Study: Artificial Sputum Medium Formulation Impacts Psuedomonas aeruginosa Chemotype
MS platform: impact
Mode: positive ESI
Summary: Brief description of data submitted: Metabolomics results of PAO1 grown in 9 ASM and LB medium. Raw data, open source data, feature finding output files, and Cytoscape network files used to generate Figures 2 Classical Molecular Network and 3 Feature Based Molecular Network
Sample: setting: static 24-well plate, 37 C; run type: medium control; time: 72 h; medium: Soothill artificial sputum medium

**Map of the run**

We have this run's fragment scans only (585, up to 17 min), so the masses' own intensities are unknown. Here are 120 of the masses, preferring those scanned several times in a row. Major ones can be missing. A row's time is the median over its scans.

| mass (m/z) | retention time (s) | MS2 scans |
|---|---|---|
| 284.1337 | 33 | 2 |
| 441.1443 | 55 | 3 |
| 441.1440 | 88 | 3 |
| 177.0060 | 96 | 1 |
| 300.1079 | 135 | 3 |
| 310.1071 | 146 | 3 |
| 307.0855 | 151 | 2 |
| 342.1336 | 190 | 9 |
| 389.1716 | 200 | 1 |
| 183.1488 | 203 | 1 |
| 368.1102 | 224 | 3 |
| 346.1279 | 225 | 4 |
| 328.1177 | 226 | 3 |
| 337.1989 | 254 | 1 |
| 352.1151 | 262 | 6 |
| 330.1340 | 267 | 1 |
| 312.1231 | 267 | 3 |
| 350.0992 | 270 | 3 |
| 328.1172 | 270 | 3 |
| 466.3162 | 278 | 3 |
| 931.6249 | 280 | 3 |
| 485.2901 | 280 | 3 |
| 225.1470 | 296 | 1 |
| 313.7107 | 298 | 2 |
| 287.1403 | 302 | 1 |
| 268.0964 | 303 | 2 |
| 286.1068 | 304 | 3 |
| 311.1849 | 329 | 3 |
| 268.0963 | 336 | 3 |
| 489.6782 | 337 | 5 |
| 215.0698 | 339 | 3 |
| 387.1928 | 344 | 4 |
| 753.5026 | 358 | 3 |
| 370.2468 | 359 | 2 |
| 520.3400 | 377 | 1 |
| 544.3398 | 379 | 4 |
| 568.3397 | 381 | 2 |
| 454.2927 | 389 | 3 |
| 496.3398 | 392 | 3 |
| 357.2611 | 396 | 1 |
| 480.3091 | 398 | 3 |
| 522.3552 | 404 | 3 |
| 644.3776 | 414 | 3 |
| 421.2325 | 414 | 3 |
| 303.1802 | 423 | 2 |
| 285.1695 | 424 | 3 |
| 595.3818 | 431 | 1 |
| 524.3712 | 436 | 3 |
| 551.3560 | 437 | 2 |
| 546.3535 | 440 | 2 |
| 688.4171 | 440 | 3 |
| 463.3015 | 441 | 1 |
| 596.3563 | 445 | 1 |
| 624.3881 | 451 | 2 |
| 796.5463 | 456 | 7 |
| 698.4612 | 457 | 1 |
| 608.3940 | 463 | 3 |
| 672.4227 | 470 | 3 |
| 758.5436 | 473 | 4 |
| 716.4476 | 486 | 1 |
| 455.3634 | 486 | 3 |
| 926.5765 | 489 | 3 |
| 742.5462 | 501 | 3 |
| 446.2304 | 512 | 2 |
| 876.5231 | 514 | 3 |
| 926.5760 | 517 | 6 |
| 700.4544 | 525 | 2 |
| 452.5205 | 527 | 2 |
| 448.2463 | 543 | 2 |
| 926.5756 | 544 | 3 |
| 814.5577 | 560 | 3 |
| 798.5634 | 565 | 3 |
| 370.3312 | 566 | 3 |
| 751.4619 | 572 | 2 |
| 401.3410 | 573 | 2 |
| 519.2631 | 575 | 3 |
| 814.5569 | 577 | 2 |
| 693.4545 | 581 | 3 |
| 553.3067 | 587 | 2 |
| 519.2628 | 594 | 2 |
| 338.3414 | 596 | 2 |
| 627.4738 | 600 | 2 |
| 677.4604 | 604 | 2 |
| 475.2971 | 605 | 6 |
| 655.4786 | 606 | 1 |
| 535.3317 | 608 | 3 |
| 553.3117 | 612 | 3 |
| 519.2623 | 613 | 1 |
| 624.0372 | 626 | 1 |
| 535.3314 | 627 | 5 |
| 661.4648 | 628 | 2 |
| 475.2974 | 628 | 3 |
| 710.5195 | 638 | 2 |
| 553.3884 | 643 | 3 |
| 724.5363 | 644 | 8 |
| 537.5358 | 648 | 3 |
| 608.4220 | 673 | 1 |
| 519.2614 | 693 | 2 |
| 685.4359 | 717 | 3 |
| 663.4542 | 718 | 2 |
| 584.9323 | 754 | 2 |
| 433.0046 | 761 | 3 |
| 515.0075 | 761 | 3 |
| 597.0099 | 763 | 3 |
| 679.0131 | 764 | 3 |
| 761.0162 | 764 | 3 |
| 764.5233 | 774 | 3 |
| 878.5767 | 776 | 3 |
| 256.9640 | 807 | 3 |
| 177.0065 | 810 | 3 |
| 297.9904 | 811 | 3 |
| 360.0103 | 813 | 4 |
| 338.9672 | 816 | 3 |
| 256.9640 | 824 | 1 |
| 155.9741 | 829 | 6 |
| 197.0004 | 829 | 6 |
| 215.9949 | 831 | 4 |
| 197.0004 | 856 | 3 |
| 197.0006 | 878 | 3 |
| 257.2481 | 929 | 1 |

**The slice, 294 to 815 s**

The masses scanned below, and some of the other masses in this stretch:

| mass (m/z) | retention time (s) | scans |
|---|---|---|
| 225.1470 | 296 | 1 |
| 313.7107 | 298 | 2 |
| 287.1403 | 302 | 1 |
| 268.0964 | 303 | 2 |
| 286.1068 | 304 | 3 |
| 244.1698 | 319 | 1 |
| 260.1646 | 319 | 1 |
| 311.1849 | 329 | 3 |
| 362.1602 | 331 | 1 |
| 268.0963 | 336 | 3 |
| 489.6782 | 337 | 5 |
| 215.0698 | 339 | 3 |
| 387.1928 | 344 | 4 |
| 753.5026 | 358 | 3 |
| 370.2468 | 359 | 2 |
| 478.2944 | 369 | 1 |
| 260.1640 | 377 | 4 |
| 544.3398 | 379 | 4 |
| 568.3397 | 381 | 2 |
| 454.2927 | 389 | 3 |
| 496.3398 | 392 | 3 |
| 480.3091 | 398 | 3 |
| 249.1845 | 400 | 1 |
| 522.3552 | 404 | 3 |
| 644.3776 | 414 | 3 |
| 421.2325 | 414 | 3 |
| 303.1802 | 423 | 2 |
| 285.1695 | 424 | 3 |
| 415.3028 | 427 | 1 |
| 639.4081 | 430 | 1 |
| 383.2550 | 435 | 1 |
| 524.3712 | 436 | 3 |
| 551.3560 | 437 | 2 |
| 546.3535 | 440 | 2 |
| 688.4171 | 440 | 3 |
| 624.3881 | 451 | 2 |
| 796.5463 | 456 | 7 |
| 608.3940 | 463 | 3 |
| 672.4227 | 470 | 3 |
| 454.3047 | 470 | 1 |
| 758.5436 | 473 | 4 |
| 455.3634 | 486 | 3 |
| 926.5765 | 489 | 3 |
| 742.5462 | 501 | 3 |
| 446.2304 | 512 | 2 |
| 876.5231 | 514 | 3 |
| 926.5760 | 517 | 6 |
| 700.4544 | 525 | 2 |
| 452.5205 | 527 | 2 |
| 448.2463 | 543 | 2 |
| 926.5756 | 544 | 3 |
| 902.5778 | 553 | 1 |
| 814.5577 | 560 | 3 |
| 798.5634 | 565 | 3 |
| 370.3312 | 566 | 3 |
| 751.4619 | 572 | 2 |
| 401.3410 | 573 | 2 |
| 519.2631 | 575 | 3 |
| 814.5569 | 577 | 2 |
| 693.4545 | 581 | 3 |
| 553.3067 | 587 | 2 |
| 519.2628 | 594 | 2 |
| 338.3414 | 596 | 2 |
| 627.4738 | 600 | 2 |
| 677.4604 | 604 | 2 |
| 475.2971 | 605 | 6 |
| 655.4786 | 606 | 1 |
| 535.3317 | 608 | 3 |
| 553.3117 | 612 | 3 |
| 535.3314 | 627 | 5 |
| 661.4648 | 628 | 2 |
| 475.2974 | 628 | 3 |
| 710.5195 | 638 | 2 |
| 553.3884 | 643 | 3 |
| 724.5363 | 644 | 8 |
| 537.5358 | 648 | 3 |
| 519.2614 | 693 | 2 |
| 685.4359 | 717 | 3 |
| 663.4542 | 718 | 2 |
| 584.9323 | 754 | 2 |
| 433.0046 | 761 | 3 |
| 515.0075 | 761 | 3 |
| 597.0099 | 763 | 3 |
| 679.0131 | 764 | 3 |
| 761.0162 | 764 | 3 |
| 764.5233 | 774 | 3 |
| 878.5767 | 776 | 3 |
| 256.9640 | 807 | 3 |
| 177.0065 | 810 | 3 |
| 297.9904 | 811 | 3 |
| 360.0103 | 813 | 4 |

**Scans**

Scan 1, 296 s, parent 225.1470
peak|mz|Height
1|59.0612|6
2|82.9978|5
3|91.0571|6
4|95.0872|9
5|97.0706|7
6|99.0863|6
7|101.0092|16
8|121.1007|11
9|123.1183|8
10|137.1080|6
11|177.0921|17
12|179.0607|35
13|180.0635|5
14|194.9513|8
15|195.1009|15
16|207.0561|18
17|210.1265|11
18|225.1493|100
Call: Ion formula probably C13H21O3+. This scan alone may not settle the call.

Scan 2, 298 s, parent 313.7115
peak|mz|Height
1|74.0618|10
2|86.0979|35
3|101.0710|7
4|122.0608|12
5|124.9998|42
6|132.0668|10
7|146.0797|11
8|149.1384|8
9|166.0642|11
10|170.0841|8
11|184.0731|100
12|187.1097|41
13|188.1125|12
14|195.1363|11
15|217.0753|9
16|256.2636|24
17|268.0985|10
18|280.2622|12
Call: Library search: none. No formula scored well.

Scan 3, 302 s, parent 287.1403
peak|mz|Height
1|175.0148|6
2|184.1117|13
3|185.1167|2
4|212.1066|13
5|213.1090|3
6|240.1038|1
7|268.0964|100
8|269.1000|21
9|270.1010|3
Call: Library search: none. Candidate ion formulas, none certain: C16H19N2O3+ 0.11.

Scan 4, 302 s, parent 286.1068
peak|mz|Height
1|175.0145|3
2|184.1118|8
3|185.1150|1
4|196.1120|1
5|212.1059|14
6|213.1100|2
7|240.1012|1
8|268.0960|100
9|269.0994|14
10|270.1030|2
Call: Likely Coumarin 343, O=C(O)c1cc2cc3c4c(c2oc1=O)CCCN4CCC3 (C16H15NO4, [M+H]+). Class: Coumarins and derivatives.
Possible structures for C16H15NO4 [M+H]+ (probability):
- Coumarin 343, O=C(O)c1cc2cc3c4c(c2oc1=O)CCCN4CCC3 (82%)
- none of these (18%)

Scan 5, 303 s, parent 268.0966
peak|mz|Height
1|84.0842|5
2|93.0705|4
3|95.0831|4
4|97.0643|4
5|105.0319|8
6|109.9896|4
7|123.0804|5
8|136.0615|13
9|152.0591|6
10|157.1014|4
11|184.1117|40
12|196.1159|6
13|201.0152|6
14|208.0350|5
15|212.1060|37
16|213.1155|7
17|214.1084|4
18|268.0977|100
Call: Appears at about the same time as scan 4, and the two masses fit one molecule, C16H15NO4, as [M+H]+ there and [M+H-H2O]+ here. So this ion is probably C16H14NO3+.

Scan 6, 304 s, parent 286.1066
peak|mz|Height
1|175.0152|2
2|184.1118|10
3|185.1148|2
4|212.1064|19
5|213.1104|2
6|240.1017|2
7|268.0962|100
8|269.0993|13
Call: Likely Coumarin 343, O=C(O)c1cc2cc3c4c(c2oc1=O)CCCN4CCC3 (C16H15NO4, [M+H]+).
Possible structures for C16H15NO4 [M+H]+ (probability):
- Coumarin 343, O=C(O)c1cc2cc3c4c(c2oc1=O)CCCN4CCC3 (82%)
- none of these (18%)

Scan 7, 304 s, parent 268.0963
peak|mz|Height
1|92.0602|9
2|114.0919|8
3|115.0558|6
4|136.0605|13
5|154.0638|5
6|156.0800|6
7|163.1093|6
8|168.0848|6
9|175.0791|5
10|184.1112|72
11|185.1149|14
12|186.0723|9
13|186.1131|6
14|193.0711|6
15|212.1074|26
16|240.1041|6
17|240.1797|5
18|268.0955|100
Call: Comes out with scan 4, and together they fit one molecule, C16H15NO4, as [M+H]+ there and [M+H-H2O]+ here. That would make the ion C16H14NO3+.

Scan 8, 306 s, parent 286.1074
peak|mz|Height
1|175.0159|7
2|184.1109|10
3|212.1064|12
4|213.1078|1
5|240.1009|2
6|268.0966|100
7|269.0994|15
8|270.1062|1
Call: Likely Coumarin 343, O=C(O)c1cc2cc3c4c(c2oc1=O)CCCN4CCC3 (C16H15NO4, [M+H]+). Class: Coumarins and derivatives.
Possible structures for C16H15NO4 [M+H]+ (probability):
- Coumarin 343, O=C(O)c1cc2cc3c4c(c2oc1=O)CCCN4CCC3 (82%)
- none of these (18%)

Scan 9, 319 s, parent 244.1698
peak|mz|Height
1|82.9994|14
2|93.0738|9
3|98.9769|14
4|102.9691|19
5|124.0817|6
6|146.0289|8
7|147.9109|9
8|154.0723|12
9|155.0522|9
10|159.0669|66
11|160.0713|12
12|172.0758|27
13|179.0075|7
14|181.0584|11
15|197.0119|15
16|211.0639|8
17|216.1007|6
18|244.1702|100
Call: Likely formula C16H21NO ([M+H]+, ion C16H22NO+).

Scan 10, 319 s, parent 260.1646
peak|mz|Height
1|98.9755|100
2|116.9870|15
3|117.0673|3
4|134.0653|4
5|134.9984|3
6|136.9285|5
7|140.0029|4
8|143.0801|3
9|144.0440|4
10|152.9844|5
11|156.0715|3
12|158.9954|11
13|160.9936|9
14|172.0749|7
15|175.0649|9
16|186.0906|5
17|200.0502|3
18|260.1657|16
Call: Reads as calcium adduct ion (CaC10H26N3O2+).

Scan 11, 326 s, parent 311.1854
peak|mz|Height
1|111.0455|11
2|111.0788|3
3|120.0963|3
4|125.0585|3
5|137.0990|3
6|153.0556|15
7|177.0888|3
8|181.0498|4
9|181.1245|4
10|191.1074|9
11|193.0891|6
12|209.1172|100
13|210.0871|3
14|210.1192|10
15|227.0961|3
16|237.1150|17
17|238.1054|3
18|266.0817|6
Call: Ion formula probably C17H27O5+. This scan alone may not settle the call.

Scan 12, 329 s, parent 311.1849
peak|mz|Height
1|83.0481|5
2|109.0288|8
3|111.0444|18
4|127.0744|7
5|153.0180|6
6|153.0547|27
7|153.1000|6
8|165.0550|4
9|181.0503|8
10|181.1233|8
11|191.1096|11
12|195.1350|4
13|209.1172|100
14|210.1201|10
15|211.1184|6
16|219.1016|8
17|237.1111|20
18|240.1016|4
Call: Likely formula C17H26O5 ([M+H]+, ion C17H27O5+).

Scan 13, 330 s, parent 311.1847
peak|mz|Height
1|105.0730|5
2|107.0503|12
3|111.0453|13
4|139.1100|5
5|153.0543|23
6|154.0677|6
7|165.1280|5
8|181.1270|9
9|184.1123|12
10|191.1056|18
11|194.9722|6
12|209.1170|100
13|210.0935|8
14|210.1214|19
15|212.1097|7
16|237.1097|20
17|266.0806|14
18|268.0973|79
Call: Ion formula probably C17H27O5+. This scan alone may not settle the call.

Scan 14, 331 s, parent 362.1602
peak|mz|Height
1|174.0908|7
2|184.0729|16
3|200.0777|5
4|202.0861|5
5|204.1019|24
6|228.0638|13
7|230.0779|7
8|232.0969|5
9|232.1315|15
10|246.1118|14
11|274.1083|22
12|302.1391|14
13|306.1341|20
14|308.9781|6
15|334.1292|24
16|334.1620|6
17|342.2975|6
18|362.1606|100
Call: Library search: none. Candidate ion formulas, none certain: C19H24NO6+ 0.75. Neutral losses: C2H4 to 334.1292, C2H4O2 to 302.1391.

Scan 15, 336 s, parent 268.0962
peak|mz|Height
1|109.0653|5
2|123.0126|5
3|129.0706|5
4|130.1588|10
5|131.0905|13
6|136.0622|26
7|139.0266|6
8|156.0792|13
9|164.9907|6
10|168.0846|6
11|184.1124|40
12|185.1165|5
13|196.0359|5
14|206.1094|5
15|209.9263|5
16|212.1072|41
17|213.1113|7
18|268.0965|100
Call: Ion formula probably C16H14NO3+.

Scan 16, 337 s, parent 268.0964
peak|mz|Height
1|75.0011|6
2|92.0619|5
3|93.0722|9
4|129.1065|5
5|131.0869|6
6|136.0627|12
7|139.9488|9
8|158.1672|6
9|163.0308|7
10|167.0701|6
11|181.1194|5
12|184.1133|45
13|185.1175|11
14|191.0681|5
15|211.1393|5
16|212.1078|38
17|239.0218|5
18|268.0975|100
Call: Ion formula probably C16H14NO3+.

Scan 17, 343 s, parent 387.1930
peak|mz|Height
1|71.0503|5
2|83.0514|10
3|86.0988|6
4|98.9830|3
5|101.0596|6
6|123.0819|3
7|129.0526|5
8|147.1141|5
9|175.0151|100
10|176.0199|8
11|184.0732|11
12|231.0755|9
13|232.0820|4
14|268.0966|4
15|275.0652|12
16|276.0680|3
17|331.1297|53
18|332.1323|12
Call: Ion formula probably C21H27N2O5+. This scan alone may not settle the call.

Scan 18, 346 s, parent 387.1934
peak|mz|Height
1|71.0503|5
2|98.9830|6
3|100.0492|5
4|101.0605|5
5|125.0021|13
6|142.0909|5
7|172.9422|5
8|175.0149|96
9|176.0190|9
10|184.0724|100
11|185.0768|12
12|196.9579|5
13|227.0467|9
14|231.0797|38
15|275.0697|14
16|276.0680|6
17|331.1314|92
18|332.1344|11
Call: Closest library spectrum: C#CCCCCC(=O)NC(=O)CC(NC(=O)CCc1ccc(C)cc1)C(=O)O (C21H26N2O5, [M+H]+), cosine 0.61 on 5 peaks; too weak to name it. No formula scored well. Neutral losses: C4H8 to 331.1314.

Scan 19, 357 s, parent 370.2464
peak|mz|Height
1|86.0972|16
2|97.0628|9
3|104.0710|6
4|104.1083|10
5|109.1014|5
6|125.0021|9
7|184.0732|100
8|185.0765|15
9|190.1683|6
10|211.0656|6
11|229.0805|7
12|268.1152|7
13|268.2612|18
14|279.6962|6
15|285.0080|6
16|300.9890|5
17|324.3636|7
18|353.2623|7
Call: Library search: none. No formula scored well.

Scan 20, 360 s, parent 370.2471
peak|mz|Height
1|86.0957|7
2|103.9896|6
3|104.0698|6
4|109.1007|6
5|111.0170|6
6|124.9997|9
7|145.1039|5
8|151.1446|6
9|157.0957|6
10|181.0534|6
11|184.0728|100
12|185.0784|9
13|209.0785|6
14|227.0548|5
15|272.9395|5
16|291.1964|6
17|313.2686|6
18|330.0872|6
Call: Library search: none. No formula scored well.

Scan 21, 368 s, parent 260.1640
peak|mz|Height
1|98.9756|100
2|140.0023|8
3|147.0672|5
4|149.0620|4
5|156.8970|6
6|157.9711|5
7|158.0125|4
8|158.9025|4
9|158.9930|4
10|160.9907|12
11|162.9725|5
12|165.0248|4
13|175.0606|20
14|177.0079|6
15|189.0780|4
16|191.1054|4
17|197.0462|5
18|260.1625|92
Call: Reads as calcium adduct ion (CaC10H26N3O2+).

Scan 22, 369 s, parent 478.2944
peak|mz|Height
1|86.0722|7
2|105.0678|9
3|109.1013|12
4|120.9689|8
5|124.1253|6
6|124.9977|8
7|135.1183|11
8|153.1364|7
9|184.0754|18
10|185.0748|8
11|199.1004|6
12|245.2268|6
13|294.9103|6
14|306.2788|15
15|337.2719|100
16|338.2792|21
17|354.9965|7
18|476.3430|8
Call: Ion formula probably C23H45NO7P+.

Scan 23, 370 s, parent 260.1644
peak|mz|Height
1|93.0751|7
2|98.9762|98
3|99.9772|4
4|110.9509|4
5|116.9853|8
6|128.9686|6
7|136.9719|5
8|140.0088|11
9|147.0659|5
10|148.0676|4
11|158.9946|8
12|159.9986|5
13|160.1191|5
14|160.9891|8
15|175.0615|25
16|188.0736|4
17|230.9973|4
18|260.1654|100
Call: Reads as calcium adduct ion (CaC10H26N3O2+).

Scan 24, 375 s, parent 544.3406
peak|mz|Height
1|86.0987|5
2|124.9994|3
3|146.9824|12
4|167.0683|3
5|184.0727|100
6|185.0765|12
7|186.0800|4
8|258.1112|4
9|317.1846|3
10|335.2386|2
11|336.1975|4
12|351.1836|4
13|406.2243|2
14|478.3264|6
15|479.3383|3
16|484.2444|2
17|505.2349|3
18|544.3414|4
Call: Likely formula C28H50NO7P ([M+H]+, ion C28H51NO7P+). Class: Glycerophospholipids. This scan alone may not settle the call.

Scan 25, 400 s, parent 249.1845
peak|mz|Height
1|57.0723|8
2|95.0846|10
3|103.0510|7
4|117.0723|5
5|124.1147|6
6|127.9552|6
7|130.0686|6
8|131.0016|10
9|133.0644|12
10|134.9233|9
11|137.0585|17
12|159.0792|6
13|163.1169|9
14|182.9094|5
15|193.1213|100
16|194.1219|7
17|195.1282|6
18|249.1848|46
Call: Ion formula probably C16H25O2+. This scan alone may not settle the call.

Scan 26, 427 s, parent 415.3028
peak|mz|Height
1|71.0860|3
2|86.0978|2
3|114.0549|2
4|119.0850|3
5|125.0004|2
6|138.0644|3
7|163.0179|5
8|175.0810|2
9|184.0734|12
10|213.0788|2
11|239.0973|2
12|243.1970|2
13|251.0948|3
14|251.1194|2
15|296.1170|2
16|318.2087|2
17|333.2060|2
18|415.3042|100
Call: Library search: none. No formula scored well.

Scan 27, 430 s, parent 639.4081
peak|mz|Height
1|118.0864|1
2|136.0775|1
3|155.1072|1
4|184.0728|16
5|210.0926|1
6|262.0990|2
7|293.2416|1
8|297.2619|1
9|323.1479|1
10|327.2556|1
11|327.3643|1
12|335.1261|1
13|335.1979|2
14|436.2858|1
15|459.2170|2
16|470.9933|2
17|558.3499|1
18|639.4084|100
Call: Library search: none. No formula scored well.

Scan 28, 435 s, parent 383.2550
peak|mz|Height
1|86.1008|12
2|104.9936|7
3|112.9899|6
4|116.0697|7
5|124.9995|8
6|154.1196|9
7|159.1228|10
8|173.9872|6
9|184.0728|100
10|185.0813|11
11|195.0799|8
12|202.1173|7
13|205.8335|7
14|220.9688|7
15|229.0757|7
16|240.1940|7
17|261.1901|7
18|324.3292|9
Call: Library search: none. No formula scored well.

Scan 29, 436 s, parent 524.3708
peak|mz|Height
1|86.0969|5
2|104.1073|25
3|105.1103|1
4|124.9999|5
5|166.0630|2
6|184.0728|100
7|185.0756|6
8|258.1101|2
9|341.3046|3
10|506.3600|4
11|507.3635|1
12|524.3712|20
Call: LPC 18:0, C26H54NO7P, [M+H]+; lysophosphatidylcholine by its class-specific fragments. The spectrum gives chain length, not branching or attachment site.

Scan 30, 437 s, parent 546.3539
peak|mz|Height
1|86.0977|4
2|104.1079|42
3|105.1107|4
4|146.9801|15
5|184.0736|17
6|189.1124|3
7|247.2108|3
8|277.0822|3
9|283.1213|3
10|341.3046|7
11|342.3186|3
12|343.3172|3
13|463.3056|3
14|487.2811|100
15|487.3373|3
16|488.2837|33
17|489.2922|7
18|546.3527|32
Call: Elutes with scan 29, and together they fit one molecule, C26H54NO7P, as [M+H]+ there and [M+Na]+ here. A weak lead: LPC 18:0, C26H54NO7P, [M+Na]+.

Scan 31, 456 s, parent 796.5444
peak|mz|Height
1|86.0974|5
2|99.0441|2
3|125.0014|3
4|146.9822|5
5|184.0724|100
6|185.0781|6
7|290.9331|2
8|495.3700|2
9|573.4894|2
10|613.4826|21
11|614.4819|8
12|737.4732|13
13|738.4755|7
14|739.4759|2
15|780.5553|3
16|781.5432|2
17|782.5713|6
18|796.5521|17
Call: Ion formula probably C42H80NNaO9P+.

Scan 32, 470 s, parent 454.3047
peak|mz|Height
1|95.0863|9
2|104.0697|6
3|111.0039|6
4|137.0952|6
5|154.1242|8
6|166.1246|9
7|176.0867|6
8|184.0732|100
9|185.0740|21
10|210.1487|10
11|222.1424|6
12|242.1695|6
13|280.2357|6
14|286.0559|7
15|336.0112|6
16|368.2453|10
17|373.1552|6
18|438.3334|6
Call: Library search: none. No formula scored well.

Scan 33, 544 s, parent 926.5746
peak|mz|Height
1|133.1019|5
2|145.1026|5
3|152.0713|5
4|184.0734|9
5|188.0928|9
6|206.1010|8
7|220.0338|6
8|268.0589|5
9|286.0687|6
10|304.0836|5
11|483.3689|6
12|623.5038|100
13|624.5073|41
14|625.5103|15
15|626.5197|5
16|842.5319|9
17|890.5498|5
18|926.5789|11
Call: Tentatively CCC=CCC=CCC=CCC=CCC=CCC=CCCC(=O)OC(COC(=O)CCCCCCCCCCCCCCC)COP(=O)(O)OCCNCC1(O)OCC(O)C(O)C1O or a related isomer (C49H84NO13P, [M+H]+). Class: Glycerophospholipids.

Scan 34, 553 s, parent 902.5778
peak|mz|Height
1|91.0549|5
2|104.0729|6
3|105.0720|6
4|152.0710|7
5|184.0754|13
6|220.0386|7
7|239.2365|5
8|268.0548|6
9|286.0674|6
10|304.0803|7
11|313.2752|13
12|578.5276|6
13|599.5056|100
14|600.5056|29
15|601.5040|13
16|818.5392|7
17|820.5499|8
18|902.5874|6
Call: Tentatively CCCCCC=CCC=CCC=CCC=CCCCC(=O)OC(COC(=O)CCCCCCCCCCCCCCC)COP(=O)(O)OCCNCC1(O)OCC(O)C(O)C1O or a related isomer (C47H84NO13P, [M+H]+).

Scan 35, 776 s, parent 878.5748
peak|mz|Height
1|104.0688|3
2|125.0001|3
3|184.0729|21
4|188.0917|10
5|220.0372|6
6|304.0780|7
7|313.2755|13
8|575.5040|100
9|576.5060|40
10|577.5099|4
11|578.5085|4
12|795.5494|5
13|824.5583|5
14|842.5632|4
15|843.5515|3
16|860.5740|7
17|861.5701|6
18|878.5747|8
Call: Tentatively CCCCCC=CCC=CCCCCCCCC(=O)OC(COC(=O)CCCCCCCCCCCCCCC)COP(=O)(O)OCCNCC1(O)OCC(O)C(O)C1O or a related isomer (C45H84NO13P, [M+H]+). Class: Glycerophospholipids.

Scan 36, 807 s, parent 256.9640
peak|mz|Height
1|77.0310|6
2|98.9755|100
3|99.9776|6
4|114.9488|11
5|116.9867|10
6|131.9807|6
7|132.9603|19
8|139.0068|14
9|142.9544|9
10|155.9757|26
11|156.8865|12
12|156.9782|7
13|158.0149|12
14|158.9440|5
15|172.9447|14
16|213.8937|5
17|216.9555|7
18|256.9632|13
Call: Likely inorganic or metal-containing ion.

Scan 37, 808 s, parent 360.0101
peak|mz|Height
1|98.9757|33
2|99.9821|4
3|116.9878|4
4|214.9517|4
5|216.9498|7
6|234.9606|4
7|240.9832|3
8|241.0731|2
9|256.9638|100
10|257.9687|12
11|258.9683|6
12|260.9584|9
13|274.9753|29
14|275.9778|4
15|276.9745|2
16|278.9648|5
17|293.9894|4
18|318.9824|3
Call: Likely inorganic or metal-containing ion.

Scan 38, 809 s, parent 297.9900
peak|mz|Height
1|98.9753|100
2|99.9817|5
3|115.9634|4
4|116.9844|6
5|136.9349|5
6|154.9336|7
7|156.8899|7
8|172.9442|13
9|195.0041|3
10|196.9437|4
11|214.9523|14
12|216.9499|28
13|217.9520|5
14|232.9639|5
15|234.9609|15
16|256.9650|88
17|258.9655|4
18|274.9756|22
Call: Likely inorganic or metal-containing ion.

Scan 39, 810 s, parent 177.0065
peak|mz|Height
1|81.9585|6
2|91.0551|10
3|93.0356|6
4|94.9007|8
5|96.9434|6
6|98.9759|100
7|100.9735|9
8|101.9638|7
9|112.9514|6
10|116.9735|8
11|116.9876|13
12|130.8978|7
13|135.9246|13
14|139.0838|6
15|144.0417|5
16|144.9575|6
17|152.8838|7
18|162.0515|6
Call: Likely inorganic or metal-containing ion.

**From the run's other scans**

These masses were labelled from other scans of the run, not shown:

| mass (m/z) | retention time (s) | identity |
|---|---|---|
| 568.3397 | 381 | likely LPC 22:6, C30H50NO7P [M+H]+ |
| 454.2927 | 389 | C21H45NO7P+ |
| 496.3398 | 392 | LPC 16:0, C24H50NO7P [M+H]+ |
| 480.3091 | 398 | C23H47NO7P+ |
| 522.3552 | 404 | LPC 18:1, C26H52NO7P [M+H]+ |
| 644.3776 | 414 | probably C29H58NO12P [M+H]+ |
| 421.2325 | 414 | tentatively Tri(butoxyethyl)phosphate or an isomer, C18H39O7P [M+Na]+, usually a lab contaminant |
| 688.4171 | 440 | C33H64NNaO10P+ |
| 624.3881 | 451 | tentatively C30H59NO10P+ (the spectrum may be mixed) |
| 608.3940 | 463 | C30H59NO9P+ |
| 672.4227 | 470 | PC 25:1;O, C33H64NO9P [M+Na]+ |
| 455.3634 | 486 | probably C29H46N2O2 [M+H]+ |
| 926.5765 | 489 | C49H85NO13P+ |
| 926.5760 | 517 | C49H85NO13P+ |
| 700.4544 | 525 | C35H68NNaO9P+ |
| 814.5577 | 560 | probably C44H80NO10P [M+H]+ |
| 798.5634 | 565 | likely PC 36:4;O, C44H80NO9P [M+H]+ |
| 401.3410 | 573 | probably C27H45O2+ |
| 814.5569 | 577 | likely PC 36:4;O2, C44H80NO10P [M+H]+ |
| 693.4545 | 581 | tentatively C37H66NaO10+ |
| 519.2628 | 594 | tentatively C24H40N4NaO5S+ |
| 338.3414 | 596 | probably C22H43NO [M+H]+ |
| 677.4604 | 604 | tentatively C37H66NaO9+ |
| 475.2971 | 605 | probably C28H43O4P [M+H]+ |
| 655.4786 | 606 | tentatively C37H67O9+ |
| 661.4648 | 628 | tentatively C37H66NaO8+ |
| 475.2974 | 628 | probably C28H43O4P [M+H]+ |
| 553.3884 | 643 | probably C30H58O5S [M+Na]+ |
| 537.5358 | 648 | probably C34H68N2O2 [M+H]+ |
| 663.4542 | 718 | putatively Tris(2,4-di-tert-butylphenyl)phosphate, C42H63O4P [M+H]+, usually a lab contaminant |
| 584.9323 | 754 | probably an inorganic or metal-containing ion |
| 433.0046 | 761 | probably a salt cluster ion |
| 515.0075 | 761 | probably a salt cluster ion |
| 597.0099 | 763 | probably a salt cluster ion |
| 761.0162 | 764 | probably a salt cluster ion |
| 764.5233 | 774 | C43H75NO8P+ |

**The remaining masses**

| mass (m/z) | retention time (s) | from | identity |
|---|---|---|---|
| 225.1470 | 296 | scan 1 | tentatively C13H21O3+ |
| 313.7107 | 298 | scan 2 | unknown |
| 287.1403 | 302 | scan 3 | unknown |
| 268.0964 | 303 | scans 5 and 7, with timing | probably [M+H-H2O]+ of the molecule that gives 286.1068 (likely Coumarin 343), usually a lab contaminant |
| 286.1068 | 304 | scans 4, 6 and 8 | likely Coumarin 343, C16H15NO4 [M+H]+, usually a lab contaminant |
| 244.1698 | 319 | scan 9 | probably C16H21NO [M+H]+ |
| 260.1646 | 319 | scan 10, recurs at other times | probably a calcium adduct ion (perhaps background, or a peak's tail) |
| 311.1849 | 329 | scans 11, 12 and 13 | probably C17H26O5 [M+H]+ |
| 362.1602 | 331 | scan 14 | unknown |
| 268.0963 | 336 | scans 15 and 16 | tentatively C16H14NO3+ |
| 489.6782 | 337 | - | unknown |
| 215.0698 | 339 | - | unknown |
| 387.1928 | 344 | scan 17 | tentatively C21H27N2O5+ |
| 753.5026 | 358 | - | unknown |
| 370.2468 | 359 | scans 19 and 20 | unknown |
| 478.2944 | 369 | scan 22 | tentatively C23H45NO7P+ |
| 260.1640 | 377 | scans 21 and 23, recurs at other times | probably a calcium adduct ion (perhaps background, or a peak's tail) |
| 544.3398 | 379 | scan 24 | probably C28H50NO7P [M+H]+ |
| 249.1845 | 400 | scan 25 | tentatively C16H25O2+ |
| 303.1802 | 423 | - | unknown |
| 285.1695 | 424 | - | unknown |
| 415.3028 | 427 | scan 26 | unknown |
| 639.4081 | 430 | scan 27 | unknown |
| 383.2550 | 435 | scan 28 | unknown |
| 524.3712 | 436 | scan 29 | LPC 18:0, C26H54NO7P [M+H]+ |
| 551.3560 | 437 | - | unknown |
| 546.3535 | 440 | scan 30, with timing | probably [M+Na]+ of the molecule that gives 524.3712 (LPC 18:0) |
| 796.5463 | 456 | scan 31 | tentatively C42H80NNaO9P+ |
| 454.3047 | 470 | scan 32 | unknown |
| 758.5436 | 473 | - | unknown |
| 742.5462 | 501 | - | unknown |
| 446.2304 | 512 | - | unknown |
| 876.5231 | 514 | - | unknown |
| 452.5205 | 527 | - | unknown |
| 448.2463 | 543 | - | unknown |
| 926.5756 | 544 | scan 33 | tentatively CCC=CCC=CCC=CCC=CCC=CCC=CCCC(=O)OC(COC(=O)CCCCCCCCCCCCCCC)COP(=O)(O)OCCNCC1(O)OCC(O)C(O)C1O or an isomer, C49H84NO13P [M+H]+ |
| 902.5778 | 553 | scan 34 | tentatively CCCCCC=CCC=CCC=CCC=CCCCC(=O)OC(COC(=O)CCCCCCCCCCCCCCC)COP(=O)(O)OCCNCC1(O)OCC(O)C(O)C1O or an isomer, C47H84NO13P [M+H]+ |
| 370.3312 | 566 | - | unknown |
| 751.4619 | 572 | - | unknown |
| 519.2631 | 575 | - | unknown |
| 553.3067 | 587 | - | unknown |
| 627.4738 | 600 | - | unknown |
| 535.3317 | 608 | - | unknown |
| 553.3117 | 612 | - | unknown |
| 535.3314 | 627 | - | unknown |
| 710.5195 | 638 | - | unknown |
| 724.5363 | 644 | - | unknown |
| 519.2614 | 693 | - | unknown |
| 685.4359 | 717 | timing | probably [M+Na]+ of the molecule that gives 663.4542 (putatively Tris(2,4-di-tert-butylphenyl)phosphate), usually a lab contaminant |
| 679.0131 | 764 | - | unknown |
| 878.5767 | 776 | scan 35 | tentatively CCCCCC=CCC=CCCCCCCCC(=O)OC(COC(=O)CCCCCCCCCCCCCCC)COP(=O)(O)OCCNCC1(O)OCC(O)C(O)C1O or an isomer, C45H84NO13P [M+H]+ |
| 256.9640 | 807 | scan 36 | probably an inorganic or metal-containing ion |
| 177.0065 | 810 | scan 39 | probably an inorganic or metal-containing ion |
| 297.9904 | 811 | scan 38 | probably an inorganic or metal-containing ion |
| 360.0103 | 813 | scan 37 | probably an inorganic or metal-containing ion |

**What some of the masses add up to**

- At 304 s, 2 masses probably come from one molecule, likely Coumarin 343 (C16H15NO4), usually a lab contaminant: 286.1068 [M+H]+ and 268.0964 [M+H-H2O]+.
- At 436 s, 2 masses probably come from one molecule, LPC 18:0 (C26H54NO7P): 524.3712 [M+H]+ and 546.3535 [M+Na]+.
- At 718 s, 2 masses probably come from one molecule, putatively Tris(2,4-di-tert-butylphenyl)phosphate (C42H63O4P), usually a lab contaminant: 663.4542 [M+H]+ and 685.4359 [M+Na]+.